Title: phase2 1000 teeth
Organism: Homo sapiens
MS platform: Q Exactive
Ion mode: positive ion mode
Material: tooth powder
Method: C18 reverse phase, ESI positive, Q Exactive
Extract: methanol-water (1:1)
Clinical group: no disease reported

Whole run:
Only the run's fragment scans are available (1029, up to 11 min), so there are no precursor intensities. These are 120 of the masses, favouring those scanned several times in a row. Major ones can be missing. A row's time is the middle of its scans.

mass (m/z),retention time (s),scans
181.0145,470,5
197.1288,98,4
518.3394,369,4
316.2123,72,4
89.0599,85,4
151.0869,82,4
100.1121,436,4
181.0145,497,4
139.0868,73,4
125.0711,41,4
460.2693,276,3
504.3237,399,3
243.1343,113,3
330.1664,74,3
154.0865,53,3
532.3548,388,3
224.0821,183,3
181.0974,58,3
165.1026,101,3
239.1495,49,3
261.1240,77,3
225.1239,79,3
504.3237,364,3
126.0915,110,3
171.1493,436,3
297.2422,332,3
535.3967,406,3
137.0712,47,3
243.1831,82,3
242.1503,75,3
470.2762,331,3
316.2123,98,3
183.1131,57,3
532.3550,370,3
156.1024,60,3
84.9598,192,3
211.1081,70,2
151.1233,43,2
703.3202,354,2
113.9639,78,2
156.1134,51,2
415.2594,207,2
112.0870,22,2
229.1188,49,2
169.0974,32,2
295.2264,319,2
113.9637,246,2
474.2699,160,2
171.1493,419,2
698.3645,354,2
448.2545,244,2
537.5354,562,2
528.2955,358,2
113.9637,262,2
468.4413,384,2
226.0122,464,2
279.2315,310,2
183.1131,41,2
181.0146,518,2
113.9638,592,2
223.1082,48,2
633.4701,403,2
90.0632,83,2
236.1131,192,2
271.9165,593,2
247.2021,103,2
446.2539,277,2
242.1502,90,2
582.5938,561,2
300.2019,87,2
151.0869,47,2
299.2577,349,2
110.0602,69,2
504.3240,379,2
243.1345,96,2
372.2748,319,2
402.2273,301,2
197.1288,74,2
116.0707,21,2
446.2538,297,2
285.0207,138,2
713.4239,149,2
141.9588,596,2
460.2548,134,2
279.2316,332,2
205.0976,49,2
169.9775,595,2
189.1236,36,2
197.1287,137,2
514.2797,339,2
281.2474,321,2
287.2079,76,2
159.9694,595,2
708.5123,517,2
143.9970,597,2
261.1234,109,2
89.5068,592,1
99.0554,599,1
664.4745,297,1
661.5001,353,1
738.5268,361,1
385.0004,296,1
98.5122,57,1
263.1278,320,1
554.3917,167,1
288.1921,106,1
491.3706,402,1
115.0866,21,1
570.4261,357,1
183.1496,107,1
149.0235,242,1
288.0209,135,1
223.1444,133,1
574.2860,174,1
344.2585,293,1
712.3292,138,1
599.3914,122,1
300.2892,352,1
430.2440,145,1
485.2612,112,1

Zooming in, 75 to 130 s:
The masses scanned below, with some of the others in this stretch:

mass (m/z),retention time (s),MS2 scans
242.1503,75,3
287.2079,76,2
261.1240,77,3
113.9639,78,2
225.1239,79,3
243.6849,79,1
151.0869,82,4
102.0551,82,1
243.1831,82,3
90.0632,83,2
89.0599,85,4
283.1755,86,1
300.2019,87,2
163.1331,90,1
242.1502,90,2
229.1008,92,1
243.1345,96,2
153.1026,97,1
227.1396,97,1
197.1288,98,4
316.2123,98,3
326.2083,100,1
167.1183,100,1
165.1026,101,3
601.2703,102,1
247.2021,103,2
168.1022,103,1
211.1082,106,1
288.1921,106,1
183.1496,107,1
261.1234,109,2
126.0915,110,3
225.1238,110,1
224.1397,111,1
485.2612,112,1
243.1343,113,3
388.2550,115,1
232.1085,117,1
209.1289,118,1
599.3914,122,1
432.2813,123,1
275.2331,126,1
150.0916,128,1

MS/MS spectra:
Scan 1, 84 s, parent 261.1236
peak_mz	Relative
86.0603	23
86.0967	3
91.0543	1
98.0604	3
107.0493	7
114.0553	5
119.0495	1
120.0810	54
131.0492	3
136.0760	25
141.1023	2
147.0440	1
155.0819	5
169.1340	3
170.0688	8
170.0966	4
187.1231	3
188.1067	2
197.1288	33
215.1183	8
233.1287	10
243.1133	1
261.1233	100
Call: Ion formula probably C14H17N2O3+. Estimated probability 0.80.
Peaks: 86.0603 C4H8NO+ (C10H9NO2 lost) | 86.0967 C5H12N+ (C9H5NO3 lost) | 98.0604 C5H8NO+ (C9H9NO2 lost) | 107.0493 C7H7O+ (C7H10N2O2 lost) | 114.0553 C5H8NO2+ (C9H9NO lost) | 120.0810 C8H10N+ (C6H7NO3 lost) | 131.0492 C9H7O+ (C5H10N2O2 lost) | 136.0760 C8H10NO+ (C6H7NO2 lost) | 155.0819 C7H11N2O2+ (C7H6O lost) | 170.0688 C7H10N2O3+• | 170.0966 C12H12N+ (C2H5NO3 lost) | 187.1231 C12H15N2+ (C2H2O3 lost) | 215.1183 C13H15N2O+ (CH2O2 lost) | 233.1287 C13H17N2O2+ (CO lost) | 261.1233 C14H17N2O3+ precursor

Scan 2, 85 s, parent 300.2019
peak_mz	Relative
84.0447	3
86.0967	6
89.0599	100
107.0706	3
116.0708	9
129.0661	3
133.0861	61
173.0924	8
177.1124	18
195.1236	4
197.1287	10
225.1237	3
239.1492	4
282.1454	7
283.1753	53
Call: [M+NH4]+ of C12H26O7: Hexaethylene glycol, OCCOCCOCCOCCOCCOCCO. Estimated probability 0.93. Class: Organooxygen compounds.
Peaks: 89.0599 C4H9O2+ (piece *CCOCCO) | 133.0861 C6H13O3+ (piece *CCOCCOCCO) | 195.1236 C8H19O5+ (piece *OCCOCCOCCOCCO) | 283.1753 C12H27O7+ (NH3 lost)
Structure candidates for C12H26O7 [M+NH4]+, most likely first: 93% Hexaethylene glycol, OCCOCCOCCOCCOCCOCCO | 7% not listed

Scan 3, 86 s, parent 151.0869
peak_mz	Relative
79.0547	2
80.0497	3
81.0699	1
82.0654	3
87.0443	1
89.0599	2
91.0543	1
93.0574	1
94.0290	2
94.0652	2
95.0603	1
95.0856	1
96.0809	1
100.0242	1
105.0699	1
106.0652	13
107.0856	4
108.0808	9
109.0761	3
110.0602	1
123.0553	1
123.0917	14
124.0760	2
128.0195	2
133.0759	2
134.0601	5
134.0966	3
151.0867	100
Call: Composition C8H11N2O+; not identified further. Estimated probability 0.99.
Peaks: 79.0547 C6H7+ (C2H4N2O lost) | 80.0497 C5H6N+ (C3H5NO lost) | 81.0699 C6H9+ (C2H2N2O lost) | 82.0654 C5H8N+ (C3H3NO lost) | 91.0543 C7H7+ (CH4N2O lost) | 94.0290 C5H4NO+ (C3H7N lost) | 94.0652 C6H8N+ (C2H3NO lost) | 95.0603 C5H7N2+ (C3H4O lost) | 95.0856 C7H11+ (CN2O lost) | 96.0809 C6H10N+ (C2HNO lost) | 106.0652 C7H8N+ (CH3NO lost) | 108.0808 C7H10N+ (HNCO lost) | 109.0761 C6H9N2+ (C2H2O lost) | 110.0602 C6H8NO+ (C2H3N lost) | 123.0553 C6H7N2O+ (C2H4 lost) | 123.0917 C7H11N2+ (CO lost) | 124.0760 C7H10NO+ (HCN lost) | 133.0759 C8H9N2+ (H2O lost) | 134.0601 C8H8NO+ (NH3 lost) | 151.0867 C8H11N2O+ precursor

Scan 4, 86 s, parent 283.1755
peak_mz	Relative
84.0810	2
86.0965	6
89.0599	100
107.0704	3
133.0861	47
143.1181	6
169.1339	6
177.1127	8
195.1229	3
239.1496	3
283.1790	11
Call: Comes out with scan 2, and the two masses fit one molecule, C12H26O7, as [M+NH4]+ there and [M+H]+ here. Putatively Hexaethylene glycol (C12H26O7, [M+H]+): OCCOCCOCCOCCOCCOCCO.
Peaks: 89.0599 C4H9O2+ (piece *CCOCCO) | 133.0861 C6H13O3+ (piece *CCOCCOCCO) | 177.1127 C8H17O4+ (piece *CCOCCOCCOCCO) | 195.1229 C8H19O5+ (piece *OCCOCCOCCOCCO) | 239.1496 C10H23O6+ (C2H4O lost) | 283.1790 C12H27O7+ precursor

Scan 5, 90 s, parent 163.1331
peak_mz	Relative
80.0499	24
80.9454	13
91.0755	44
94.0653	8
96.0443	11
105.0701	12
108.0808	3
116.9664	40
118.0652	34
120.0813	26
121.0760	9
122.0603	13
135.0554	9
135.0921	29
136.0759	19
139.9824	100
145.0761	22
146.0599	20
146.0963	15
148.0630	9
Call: Low-mass fragments fit 91.0755 C4H11O2+.

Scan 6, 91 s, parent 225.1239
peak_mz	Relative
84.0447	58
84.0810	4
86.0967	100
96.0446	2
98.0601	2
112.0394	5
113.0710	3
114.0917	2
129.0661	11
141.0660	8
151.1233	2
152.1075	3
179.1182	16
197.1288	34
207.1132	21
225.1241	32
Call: Composition C11H17N2O3+; not identified further. Estimated probability 1.00. Class: Carboxylic acids and derivatives.
Peaks: 84.0447 C4H6NO+ (C7H11NO2 lost) | 84.0810 C5H10N+ (C6H7NO3 lost) | 86.0967 C5H12N+ (C6H5NO3 lost) | 112.0394 C5H6NO2+ (C6H11NO lost) | 129.0661 C5H9N2O2+ (C6H8O lost) | 141.0660 C6H9N2O2+ (C5H8O lost) | 179.1182 C10H15N2O+ (CH2O2 lost) | 197.1288 C10H17N2O2+ (CO lost) | 207.1132 C11H15N2O2+ (H2O lost) | 225.1241 C11H17N2O3+ precursor

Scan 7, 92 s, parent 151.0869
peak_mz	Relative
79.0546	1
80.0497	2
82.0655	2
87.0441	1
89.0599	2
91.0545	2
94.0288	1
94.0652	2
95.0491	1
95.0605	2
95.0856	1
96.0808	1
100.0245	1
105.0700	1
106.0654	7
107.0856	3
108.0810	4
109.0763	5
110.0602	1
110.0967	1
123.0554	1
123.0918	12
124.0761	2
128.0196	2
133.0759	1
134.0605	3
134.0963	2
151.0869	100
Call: Composition C8H11N2O+; not identified further. Estimated probability 0.99.
Peaks: 79.0546 C6H7+ (C2H4N2O lost) | 80.0497 C5H6N+ (C3H5NO lost) | 82.0655 C5H8N+ (C3H3NO lost) | 91.0545 C7H7+ (CH4N2O lost) | 94.0288 C5H4NO+ (C3H7N lost) | 94.0652 C6H8N+ (C2H3NO lost) | 95.0491 C6H7O+ (C2H4N2 lost) | 95.0605 C5H7N2+ (C3H4O lost) | 95.0856 C7H11+ (CN2O lost) | 96.0808 C6H10N+ (C2HNO lost) | 106.0654 C7H8N+ (CH3NO lost) | 108.0810 C7H10N+ (HNCO lost) | 109.0763 C6H9N2+ (C2H2O lost) | 110.0602 C6H8NO+ (C2H3N lost) | 123.0554 C6H7N2O+ (C2H4 lost) | 123.0918 C7H11N2+ (CO lost) | 124.0761 C7H10NO+ (HCN lost) | 133.0759 C8H9N2+ (H2O lost) | 134.0605 C8H8NO+ (NH3 lost) | 151.0869 C8H11N2O+ precursor

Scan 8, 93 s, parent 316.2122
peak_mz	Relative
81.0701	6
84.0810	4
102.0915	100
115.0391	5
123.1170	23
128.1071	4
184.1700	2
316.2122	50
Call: C16H30NO5+; most likely C16H29NO5 as [M+H]+. No structure assigned. Estimated probability 0.91. Class: Fatty Acyls.
Peaks: 81.0701 C6H9+ | 84.0810 C5H10N+ | 102.0915 C5H12NO+ | 115.0391 C5H7O3+ | 123.1170 C9H15+ (C7H15NO5 lost) | 128.1071 C7H14NO+ (C9H16O4 lost) | 316.2122 C16H30NO5+ precursor
Structure candidates for C16H29NO5 [M+H]+, most likely first: 11% COC(=O)CCC(=O)OCCN1C(C)(C)CC(O)CC1(C)C | 3% CC1(C)CC(OC(=O)CCCC(=O)O)CC(C)(C)N1CCO (in silico) | 3% COC(=O)CCC(=O)OC1CC(C)(C)N(CCO)C(C)(C)C1 (in silico) | 83% not listed

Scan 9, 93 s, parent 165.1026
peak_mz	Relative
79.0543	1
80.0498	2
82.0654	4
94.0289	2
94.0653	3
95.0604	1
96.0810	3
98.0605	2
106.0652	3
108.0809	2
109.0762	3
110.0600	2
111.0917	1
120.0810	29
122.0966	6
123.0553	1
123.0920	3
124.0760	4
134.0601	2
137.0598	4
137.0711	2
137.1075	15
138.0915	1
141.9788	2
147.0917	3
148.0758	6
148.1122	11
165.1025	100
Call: Composition C9H13N2O+; not identified further. Estimated probability 0.93.
Peaks: 80.0498 C5H6N+ (C4H7NO lost) | 82.0654 C5H8N+ (C4H5NO lost) | 94.0289 C5H4NO+ (C4H9N lost) | 94.0653 C6H8N+ (C3H5NO lost) | 95.0604 C5H7N2+ (C4H6O lost) | 96.0810 C6H10N+ (C3H3NO lost) | 98.0605 C5H8NO+ (C4H5N lost) | 106.0652 C7H8N+ (C2H5NO lost) | 108.0809 C7H10N+ (C2H3NO lost) | 109.0762 C6H9N2+ (C3H4O lost) | 110.0600 C6H8NO+ (C3H5N lost) | 120.0810 C8H10N+ (CH3NO lost) | 122.0966 C8H12N+ (HNCO lost) | 123.0920 C7H11N2+ (C2H2O lost) | 124.0760 C7H10NO+ (C2H3N lost) | 134.0601 C8H8NO+ (CH5N lost) | 137.0711 C7H9N2O+ (C2H4 lost) | 137.1075 C8H13N2+ (CO lost) | 147.0917 C9H11N2+ (H2O lost) | 148.0758 C9H10NO+ (NH3 lost) | 165.1025 C9H13N2O+ precursor

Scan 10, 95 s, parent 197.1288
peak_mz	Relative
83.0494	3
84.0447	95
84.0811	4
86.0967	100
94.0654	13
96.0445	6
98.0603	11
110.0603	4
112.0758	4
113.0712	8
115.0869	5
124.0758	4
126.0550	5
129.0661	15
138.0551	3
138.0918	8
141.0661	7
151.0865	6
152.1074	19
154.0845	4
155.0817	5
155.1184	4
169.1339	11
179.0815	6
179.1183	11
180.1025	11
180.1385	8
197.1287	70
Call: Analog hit: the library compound | C=CC=CC(=O)NCCCCCN | [M+H]+ | delta +13.9793 | +O -H2. Likely C10H16N2O2, observed as [M+H]+. The scaffold is a hypothesis.
Peaks: 84.0447 C4H6NO+ (C6H11NO lost) | 84.0811 C5H10N+ (C5H7NO2 lost) | 86.0967 C5H12N+ (C5H5NO2 lost) | 96.0445 C5H6NO+ (C5H11NO lost) | 98.0603 C5H8NO+ (C5H9NO lost) | 110.0603 C6H8NO+ (C4H9NO lost) | 113.0712 C5H9N2O+ (C5H8O lost) | 124.0758 C7H10NO+ (C3H7NO lost) | 138.0551 C7H8NO2+ (C3H9N lost) | 138.0918 C8H12NO+ (C2H5NO lost) | 141.0661 C6H9N2O2+ (C4H8 lost) | 151.0865 C8H11N2O+ (C2H6O lost) | 152.1074 C9H14NO+ (CH3NO lost) | 155.0817 C7H11N2O2+ (C3H6 lost) | 155.1184 C8H15N2O+ (C2H2O lost) | 169.1339 C9H17N2O+ (CO lost) | 179.1183 C10H15N2O+ (H2O lost) | 180.1025 C10H14NO2+ (NH3 lost) | 197.1287 C10H17N2O2+ precursor

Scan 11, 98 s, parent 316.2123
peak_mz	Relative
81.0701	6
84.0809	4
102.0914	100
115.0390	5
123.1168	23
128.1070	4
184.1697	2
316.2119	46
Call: C16H30NO5+; most likely C16H29NO5 as [M+H]+. No structure assigned. Estimated probability 0.91. Class: Fatty Acyls.
Peaks: 81.0701 C6H9+ | 84.0809 C5H10N+ | 102.0914 C5H12NO+ | 115.0390 C5H7O3+ | 123.1168 C9H15+ (C7H15NO5 lost) | 316.2119 C16H30NO5+ precursor
Structure candidates for C16H29NO5 [M+H]+, most likely first: 11% COC(=O)CCC(=O)OCCN1C(C)(C)CC(O)CC1(C)C | 3% CC1(C)CC(OC(=O)CCCC(=O)O)CC(C)(C)N1CCO (in silico) | 3% COC(=O)CCC(=O)OC1CC(C)(C)N(CCO)C(C)(C)C1 (in silico) | 83% not listed

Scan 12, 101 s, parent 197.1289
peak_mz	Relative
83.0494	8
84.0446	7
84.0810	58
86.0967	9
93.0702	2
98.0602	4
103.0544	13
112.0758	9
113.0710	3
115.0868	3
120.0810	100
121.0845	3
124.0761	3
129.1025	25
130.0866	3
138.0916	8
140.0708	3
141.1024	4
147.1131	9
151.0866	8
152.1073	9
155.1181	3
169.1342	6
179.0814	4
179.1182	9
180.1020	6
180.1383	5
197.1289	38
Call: Composition C10H17N2O2+; not identified further. Estimated probability 0.98.
Peaks: 83.0494 C5H7O+ (C5H10N2O lost) | 84.0446 C4H6NO+ (C6H11NO lost) | 84.0810 C5H10N+ (C5H7NO2 lost) | 86.0967 C5H12N+ (C5H5NO2 lost) | 98.0602 C5H8NO+ (C5H9NO lost) | 103.0544 C8H7+ | 112.0758 C6H10NO+ (C4H7NO lost) | 120.0810 C8H10N+ (C2H7NO2 lost) | 129.1025 C6H13N2O+ (C4H4O lost) | 138.0916 C8H12NO+ (C2H5NO lost) | 147.1131 C6H15N2O2+ (C4H2 lost) | 151.0866 C8H11N2O+ (C2H6O lost) | 152.1073 C9H14NO+ (CH3NO lost) | 169.1342 C9H17N2O+ (CO lost) | 179.1182 C10H15N2O+ (H2O lost) | 180.1020 C10H14NO2+ (NH3 lost) | 197.1289 C10H17N2O2+ precursor

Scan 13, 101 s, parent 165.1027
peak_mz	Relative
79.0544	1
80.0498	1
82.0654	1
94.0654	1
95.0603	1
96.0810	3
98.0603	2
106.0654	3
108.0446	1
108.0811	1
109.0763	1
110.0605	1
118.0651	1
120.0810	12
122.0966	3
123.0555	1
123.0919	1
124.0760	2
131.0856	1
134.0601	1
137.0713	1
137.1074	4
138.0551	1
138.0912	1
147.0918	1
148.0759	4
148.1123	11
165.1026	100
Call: Composition C9H13N2O+; not identified further. Estimated probability 0.93.
Peaks: 79.0544 C6H7+ (C3H6N2O lost) | 80.0498 C5H6N+ (C4H7NO lost) | 82.0654 C5H8N+ (C4H5NO lost) | 94.0654 C6H8N+ (C3H5NO lost) | 95.0603 C5H7N2+ (C4H6O lost) | 96.0810 C6H10N+ (C3H3NO lost) | 98.0603 C5H8NO+ (C4H5N lost) | 106.0654 C7H8N+ (C2H5NO lost) | 108.0446 C6H6NO+ (C3H7N lost) | 108.0811 C7H10N+ (C2H3NO lost) | 109.0763 C6H9N2+ (C3H4O lost) | 110.0605 C6H8NO+ (C3H5N lost) | 118.0651 C8H8N+ (CH5NO lost) | 120.0810 C8H10N+ (CH3NO lost) | 122.0966 C8H12N+ (HNCO lost) | 123.0555 C6H7N2O+ (C3H6 lost) | 123.0919 C7H11N2+ (C2H2O lost) | 124.0760 C7H10NO+ (C2H3N lost) | 134.0601 C8H8NO+ (CH5N lost) | 137.0713 C7H9N2O+ (C2H4 lost) | 137.1074 C8H13N2+ (CO lost) | 138.0912 C8H12NO+ (HCN lost) | 147.0918 C9H11N2+ (H2O lost) | 148.0759 C9H10NO+ (NH3 lost) | 165.1026 C9H13N2O+ precursor

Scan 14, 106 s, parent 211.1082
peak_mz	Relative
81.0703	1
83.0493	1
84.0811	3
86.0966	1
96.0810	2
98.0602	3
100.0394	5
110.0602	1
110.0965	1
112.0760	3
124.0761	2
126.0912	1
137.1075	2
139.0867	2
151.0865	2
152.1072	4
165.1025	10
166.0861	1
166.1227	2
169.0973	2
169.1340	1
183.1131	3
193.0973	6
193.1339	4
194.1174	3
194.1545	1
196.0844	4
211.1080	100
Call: Composition C10H15N2O3+; not identified further. Estimated probability 0.94.
Peaks: 81.0703 C6H9+ (C4H6N2O3 lost) | 83.0493 C5H7O+ (C5H8N2O2 lost) | 84.0811 C5H10N+ (C5H5NO3 lost) | 86.0966 C5H12N+ (C5H3NO3 lost) | 96.0810 C6H10N+ (C4H5NO3 lost) | 98.0602 C5H8NO+ (C5H7NO2 lost) | 100.0394 C4H6NO2+ (C6H9NO lost) | 110.0602 C6H8NO+ (C4H7NO2 lost) | 110.0965 C7H12N+ (C3H3NO3 lost) | 112.0760 C6H10NO+ (C4H5NO2 lost) | 124.0761 C7H10NO+ (C3H5NO2 lost) | 126.0912 C7H12NO+ (C3H3NO2 lost) | 137.1075 C8H13N2+ (C2H2O3 lost) | 139.0867 C7H11N2O+ (C3H4O2 lost) | 151.0865 C8H11N2O+ (C2H4O2 lost) | 152.1072 C9H14NO+ (CHNO2 lost) | 165.1025 C9H13N2O+ (CH2O2 lost) | 166.0861 C9H12NO2+ (CH3NO lost) | 169.0973 C8H13N2O2+ (C2H2O lost) | 183.1131 C9H15N2O2+ (CO lost) | 193.0973 C10H13N2O2+ (H2O lost) | 196.0844 C9H12N2O3+• | 211.1080 C10H15N2O3+ precursor

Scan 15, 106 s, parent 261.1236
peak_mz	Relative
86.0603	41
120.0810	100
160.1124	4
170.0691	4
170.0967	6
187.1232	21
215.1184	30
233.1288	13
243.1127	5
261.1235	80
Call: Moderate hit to cyclo(-L-Phe-D-6-Hyp), O=C1C(Cc2ccccc2)NC(=O)C2(O)CCCN12; C14H16N2O3 as [M+H]+. The formula is firmer than the structure. Class: Organic acids and derivatives / Carboxylic acids and derivatives.
Peaks: 86.0603 C4H8NO+ (C10H9NO2 lost) | 120.0810 C8H10N+ (C6H7NO3 lost) | 160.1124 C11H14N+ (C3H3NO3 lost) | 170.0967 C12H12N+ (C2H5NO3 lost) | 187.1232 C12H15N2+ (C2H2O3 lost) | 215.1184 C13H15N2O+ (CH2O2 lost) | 261.1235 C14H17N2O3+ precursor

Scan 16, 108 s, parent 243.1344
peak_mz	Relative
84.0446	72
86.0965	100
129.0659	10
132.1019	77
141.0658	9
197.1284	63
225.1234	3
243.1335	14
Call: Composition C11H19N2O4+; not identified further. Estimated probability 1.00. Class: Carboxylic acids and derivatives.
Peaks: 84.0446 C4H6NO+ (C7H13NO3 lost) | 86.0965 C5H12N+ (C6H7NO4 lost) | 129.0659 C5H9N2O2+ (C6H10O2 lost) | 132.1019 C6H14NO2+ (C5H5NO2 lost) | 141.0658 C6H9N2O2+ (C5H10O2 lost) | 197.1284 C10H17N2O2+ (CH2O2 lost) | 243.1335 C11H19N2O4+ precursor

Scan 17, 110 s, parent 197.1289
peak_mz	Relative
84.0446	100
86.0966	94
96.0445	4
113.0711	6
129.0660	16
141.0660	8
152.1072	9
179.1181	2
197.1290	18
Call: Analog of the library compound (C=CC=CC(=O)NCCCCCN); mass difference +13.9793, +O -H2. So [M+H]+ of C10H16N2O2. Suggests CH2 oxidized to a carbonyl. The link is tentative.
Peaks: 84.0446 C4H6NO+ (C6H11NO lost) | 86.0966 C5H12N+ (C5H5NO2 lost) | 96.0445 C5H6NO+ (C5H11NO lost) | 113.0711 C5H9N2O+ (C5H8O lost) | 141.0660 C6H9N2O2+ (C4H8 lost) | 152.1072 C9H14NO+ (CH3NO lost) | 179.1181 C10H15N2O+ (H2O lost) | 197.1290 C10H17N2O2+ precursor

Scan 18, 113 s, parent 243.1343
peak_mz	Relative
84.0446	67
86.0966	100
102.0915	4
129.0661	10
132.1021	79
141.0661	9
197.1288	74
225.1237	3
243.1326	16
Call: Composition C11H19N2O4+; not identified further. Estimated probability 1.00. Class: Carboxylic acids and derivatives.
Peaks: 84.0446 C4H6NO+ (C7H13NO3 lost) | 86.0966 C5H12N+ (C6H7NO4 lost) | 129.0661 C5H9N2O2+ (C6H10O2 lost) | 132.1021 C6H14NO2+ (C5H5NO2 lost) | 141.0661 C6H9N2O2+ (C5H10O2 lost) | 197.1288 C10H17N2O2+ (CH2O2 lost) | 243.1326 C11H19N2O4+ precursor

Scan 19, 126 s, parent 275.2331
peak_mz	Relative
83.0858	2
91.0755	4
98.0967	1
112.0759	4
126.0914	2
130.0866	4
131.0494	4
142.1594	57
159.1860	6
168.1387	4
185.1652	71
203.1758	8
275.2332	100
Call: Ion formula probably C14H31N2O3+. Estimated probability 0.59.
Peaks: 91.0755 C4H11O2+ (C10H20N2O lost) | 112.0759 C6H10NO+ | 130.0866 C6H12NO2+ (C8H19NO lost) | 142.1594 C9H20N+ (C5H11NO3 lost) | 159.1860 C9H23N2+ (C5H8O3 lost) | 185.1652 C10H21N2O+ (C4H10O2 lost) | 203.1758 C10H23N2O2+ (C4H8O lost) | 275.2332 C14H31N2O3+ precursor

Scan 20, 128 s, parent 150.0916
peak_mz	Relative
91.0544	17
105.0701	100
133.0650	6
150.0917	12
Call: Composition C9H12NO+; not identified further. Estimated probability 1.00. Class: Benzene and substituted derivatives.
Peaks: 91.0544 C7H7+ (C2H5NO lost) | 105.0701 C8H9+ (CH3NO lost) | 133.0650 C9H9O+ (NH3 lost) | 150.0917 C9H12NO+ precursor

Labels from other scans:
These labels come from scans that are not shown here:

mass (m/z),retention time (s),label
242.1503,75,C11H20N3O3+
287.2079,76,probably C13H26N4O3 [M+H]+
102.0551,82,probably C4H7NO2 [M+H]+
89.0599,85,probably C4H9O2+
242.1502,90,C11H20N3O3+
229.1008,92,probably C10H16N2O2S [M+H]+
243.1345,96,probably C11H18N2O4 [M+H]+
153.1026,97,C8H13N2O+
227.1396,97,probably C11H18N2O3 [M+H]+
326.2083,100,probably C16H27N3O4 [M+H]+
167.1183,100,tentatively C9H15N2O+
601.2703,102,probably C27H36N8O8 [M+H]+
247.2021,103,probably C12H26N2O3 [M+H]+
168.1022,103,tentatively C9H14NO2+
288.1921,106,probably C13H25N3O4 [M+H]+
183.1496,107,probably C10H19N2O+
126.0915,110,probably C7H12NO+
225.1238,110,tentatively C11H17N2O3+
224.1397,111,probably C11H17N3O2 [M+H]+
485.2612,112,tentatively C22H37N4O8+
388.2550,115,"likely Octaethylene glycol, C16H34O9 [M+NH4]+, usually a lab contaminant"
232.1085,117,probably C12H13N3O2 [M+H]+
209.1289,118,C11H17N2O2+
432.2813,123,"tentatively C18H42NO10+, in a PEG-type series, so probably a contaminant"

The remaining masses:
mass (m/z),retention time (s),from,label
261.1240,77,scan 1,tentatively C14H17N2O3+
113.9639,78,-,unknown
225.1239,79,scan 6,C11H17N2O3+
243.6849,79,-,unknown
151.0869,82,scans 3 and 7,C8H11N2O+
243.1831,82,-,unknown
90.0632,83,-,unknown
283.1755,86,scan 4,"putatively Hexaethylene glycol, C12H26O7 [M+H]+, usually a lab contaminant"
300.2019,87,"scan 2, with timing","probably [M+NH4]+ of the molecule that gives 283.1755 (putatively Hexaethylene glycol), usually a lab contaminant"
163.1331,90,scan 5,unknown
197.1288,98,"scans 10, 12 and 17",probably C10H16N2O2 [M+H]+
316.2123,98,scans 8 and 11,probably C16H29NO5 [M+H]+
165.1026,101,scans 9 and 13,C9H13N2O+
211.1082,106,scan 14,C10H15N2O3+
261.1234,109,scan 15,"tentatively cyclo(-L-Phe-D-6-Hyp) or an isomer, C14H16N2O3 [M+H]+"
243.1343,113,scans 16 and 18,C11H19N2O4+
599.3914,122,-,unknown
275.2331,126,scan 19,tentatively C14H31N2O3+
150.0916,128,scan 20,C9H12NO+

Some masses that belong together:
- At 86 s, 2 masses probably come from one molecule, putatively Hexaethylene glycol (C12H26O7), usually a lab contaminant: 283.1755 [M+H]+ and 300.2019 [M+NH4]+.